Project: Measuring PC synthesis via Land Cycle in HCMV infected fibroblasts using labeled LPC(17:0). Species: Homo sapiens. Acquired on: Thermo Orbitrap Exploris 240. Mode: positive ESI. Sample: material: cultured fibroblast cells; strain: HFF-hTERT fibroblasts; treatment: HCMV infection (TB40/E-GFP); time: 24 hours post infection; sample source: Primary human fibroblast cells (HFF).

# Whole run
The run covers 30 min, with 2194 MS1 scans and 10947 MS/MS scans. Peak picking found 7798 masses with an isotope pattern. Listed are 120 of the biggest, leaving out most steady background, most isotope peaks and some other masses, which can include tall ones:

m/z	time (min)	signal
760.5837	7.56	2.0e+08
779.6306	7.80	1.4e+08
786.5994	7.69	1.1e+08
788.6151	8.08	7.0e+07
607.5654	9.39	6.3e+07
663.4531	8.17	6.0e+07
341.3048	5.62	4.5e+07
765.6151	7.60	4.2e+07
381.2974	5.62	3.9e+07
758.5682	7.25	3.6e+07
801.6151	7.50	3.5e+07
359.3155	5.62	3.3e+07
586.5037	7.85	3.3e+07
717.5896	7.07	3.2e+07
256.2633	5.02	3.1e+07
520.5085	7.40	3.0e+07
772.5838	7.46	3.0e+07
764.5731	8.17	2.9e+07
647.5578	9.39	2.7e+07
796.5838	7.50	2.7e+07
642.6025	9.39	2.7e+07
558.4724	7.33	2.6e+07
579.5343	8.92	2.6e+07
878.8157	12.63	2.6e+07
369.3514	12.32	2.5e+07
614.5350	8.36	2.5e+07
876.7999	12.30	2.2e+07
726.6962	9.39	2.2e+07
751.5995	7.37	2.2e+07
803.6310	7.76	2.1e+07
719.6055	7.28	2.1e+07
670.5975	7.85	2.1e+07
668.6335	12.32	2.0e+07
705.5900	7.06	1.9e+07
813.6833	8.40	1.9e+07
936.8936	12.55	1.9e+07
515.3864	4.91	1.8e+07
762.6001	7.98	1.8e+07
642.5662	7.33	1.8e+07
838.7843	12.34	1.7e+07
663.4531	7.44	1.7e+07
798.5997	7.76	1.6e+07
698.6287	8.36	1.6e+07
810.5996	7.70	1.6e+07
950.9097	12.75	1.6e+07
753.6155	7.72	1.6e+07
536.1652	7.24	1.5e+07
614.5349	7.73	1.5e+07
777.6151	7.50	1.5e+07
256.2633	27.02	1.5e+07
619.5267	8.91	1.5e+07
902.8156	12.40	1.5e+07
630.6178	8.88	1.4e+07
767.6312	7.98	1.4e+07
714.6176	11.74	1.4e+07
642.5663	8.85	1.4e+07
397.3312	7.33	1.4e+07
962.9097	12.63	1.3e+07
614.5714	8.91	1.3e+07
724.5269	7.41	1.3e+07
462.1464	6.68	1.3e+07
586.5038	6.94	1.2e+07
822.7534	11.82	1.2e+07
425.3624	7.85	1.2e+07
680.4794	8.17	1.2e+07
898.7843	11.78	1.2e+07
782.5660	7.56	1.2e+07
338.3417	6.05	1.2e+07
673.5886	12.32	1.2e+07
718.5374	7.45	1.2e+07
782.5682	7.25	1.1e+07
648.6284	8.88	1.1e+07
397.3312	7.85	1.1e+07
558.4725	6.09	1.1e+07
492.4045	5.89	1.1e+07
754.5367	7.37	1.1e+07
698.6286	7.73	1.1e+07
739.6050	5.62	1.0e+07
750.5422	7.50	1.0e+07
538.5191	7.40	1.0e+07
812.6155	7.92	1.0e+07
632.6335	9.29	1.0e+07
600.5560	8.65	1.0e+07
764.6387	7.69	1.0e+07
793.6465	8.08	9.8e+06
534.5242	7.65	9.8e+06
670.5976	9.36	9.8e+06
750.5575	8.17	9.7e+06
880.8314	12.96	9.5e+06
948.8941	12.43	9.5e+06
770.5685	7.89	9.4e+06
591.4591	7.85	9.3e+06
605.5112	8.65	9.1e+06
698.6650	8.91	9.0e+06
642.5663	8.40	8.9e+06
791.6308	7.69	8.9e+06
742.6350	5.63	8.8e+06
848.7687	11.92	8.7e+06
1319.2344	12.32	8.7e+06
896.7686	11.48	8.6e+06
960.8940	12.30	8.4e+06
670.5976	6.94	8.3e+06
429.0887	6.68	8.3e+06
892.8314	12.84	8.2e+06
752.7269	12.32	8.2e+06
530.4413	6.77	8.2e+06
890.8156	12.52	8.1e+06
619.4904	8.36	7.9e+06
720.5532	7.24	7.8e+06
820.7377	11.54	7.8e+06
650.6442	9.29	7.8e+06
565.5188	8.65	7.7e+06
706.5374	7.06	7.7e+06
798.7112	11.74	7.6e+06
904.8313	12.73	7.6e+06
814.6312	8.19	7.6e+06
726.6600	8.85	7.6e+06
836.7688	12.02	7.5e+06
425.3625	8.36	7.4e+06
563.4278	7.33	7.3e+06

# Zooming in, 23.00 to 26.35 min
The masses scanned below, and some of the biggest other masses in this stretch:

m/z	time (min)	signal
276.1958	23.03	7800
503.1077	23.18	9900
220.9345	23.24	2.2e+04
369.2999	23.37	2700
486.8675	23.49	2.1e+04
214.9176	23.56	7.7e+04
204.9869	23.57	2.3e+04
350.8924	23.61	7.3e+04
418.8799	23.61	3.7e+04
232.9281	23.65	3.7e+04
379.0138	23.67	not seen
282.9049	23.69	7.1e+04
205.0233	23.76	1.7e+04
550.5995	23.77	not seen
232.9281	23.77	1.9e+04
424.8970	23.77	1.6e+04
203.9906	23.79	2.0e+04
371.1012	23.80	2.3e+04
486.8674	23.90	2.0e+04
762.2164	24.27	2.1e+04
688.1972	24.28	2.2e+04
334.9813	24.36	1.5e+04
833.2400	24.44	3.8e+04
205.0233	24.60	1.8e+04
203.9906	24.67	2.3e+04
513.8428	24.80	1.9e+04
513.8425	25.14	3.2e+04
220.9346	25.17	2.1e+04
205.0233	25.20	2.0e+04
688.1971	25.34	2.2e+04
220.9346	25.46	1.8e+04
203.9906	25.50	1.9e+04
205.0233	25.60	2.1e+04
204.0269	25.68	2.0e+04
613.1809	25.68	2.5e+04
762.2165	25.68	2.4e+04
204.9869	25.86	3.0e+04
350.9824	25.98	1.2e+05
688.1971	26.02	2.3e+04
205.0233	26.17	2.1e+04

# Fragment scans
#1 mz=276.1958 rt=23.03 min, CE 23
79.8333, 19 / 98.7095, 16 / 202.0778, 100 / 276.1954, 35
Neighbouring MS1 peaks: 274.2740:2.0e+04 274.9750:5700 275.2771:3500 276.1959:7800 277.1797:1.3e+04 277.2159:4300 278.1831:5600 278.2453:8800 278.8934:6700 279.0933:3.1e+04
Best ion formula, uncertain: C17H26NO2+. This ion alone may not settle the call. Much of the strong signal is not assigned to this ion.

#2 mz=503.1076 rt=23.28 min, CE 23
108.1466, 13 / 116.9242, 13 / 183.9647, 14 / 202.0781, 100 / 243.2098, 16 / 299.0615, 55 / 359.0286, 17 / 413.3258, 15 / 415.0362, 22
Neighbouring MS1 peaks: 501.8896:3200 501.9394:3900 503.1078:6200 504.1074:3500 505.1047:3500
Reads as siloxane background ion.

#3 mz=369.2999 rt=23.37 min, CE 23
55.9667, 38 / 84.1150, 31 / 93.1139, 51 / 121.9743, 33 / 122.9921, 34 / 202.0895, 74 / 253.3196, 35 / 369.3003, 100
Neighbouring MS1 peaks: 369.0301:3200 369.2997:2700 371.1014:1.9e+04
Best ion formula, uncertain: C22H41O4+. This scan alone may not settle the call. Much of the strong signal is not assigned to this ion. The spectrum may be mixed.

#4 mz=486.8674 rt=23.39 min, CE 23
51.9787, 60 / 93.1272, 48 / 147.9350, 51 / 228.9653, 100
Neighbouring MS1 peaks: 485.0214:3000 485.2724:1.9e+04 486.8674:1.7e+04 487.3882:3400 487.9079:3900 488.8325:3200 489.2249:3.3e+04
Reads as inorganic or metal-containing ion.

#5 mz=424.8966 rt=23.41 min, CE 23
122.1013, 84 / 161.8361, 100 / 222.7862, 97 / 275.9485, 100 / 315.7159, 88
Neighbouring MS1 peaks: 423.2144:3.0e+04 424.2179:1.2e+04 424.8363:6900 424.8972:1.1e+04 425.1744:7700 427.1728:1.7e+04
Reads as inorganic or metal-containing ion. The spectrum may be mixed.

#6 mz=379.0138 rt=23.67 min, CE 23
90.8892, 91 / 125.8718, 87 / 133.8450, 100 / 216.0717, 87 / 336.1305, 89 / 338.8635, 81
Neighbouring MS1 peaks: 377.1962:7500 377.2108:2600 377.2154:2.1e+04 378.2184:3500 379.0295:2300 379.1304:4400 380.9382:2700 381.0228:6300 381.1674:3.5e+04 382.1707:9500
Reads as inorganic or metal-containing ion.

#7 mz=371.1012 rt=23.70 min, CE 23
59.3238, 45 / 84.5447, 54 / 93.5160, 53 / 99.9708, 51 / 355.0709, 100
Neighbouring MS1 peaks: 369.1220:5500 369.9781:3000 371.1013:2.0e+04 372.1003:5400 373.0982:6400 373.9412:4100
Reads as siloxane background ion. This scan alone may not settle the call.

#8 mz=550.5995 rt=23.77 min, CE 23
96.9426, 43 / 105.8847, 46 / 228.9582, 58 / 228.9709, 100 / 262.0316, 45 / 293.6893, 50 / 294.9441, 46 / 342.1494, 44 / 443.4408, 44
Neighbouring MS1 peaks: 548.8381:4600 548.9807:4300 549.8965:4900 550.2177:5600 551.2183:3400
Reads as inorganic or metal-containing ion.

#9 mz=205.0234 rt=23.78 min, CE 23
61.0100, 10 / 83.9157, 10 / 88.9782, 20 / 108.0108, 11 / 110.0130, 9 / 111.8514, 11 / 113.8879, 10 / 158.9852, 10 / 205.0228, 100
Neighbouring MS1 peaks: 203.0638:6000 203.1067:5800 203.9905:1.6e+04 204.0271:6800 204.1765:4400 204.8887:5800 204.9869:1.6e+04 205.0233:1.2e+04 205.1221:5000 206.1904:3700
Reads as inorganic or metal-containing ion. The spectrum may be mixed.

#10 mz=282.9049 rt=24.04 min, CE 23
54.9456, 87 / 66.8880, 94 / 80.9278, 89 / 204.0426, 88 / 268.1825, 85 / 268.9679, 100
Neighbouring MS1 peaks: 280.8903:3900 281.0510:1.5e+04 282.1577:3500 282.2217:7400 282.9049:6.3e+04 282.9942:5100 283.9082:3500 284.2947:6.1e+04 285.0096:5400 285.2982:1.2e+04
Reads as inorganic or metal-containing ion.

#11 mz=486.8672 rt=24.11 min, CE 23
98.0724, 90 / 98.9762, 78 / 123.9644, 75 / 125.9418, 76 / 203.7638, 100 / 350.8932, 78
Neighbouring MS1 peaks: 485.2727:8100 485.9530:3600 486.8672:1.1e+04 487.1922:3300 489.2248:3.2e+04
Reads as inorganic or metal-containing ion.

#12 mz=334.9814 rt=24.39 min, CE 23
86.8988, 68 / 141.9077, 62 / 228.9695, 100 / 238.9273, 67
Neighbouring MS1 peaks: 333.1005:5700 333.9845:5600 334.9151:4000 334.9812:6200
Reads as inorganic or metal-containing ion.

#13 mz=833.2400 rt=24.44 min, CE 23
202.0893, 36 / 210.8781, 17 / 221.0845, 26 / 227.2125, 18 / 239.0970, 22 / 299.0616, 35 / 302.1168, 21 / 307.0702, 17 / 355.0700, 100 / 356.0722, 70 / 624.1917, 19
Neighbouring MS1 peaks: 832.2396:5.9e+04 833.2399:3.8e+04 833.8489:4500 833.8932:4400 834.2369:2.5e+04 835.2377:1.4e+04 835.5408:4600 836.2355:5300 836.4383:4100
Reads as siloxane background ion.

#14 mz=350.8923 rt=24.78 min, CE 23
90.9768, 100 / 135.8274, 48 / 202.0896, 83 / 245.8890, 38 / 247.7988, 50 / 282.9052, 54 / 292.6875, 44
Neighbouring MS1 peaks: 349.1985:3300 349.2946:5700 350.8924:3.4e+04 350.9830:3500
Reads as inorganic or metal-containing ion.

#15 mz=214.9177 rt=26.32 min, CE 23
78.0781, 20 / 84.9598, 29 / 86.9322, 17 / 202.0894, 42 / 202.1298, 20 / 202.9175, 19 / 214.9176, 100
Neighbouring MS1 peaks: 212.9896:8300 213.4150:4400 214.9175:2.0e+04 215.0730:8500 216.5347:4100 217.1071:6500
Best ion formula, uncertain: C5HClNaO4S+. This scan alone may not settle the call.

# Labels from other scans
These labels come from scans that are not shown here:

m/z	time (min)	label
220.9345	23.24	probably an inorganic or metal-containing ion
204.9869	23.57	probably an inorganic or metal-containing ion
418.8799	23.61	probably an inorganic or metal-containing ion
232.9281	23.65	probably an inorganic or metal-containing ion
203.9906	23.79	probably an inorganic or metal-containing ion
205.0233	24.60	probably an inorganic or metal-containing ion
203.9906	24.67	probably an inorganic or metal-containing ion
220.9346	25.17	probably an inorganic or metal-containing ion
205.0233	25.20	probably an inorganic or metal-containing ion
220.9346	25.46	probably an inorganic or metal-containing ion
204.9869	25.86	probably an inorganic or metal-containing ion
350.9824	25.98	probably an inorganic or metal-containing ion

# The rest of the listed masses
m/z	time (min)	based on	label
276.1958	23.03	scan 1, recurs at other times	tentatively C17H26NO2+ (the spectrum may be mixed) (perhaps background, or a peak's tail)
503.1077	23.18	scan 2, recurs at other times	probably a siloxane background ion (perhaps background, or a peak's tail)
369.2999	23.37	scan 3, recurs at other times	tentatively C22H41O4+ (the spectrum may be mixed) (perhaps background, or a peak's tail)
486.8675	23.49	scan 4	probably an inorganic or metal-containing ion
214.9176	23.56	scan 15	tentatively C5HClNaO4S+
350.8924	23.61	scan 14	probably an inorganic or metal-containing ion
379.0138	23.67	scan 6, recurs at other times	probably an inorganic or metal-containing ion (not in the survey scan, so doubtful) (perhaps background, or a peak's tail)
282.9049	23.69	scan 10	probably an inorganic or metal-containing ion
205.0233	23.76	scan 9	probably an inorganic or metal-containing ion
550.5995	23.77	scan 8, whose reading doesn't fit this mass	unassigned
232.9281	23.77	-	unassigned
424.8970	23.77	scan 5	probably an inorganic or metal-containing ion
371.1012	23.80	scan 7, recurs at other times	probably a siloxane background ion (perhaps background, or a peak's tail)
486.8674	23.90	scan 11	probably an inorganic or metal-containing ion
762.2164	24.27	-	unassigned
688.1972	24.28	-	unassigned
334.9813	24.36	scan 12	probably an inorganic or metal-containing ion
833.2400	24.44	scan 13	probably a siloxane background ion
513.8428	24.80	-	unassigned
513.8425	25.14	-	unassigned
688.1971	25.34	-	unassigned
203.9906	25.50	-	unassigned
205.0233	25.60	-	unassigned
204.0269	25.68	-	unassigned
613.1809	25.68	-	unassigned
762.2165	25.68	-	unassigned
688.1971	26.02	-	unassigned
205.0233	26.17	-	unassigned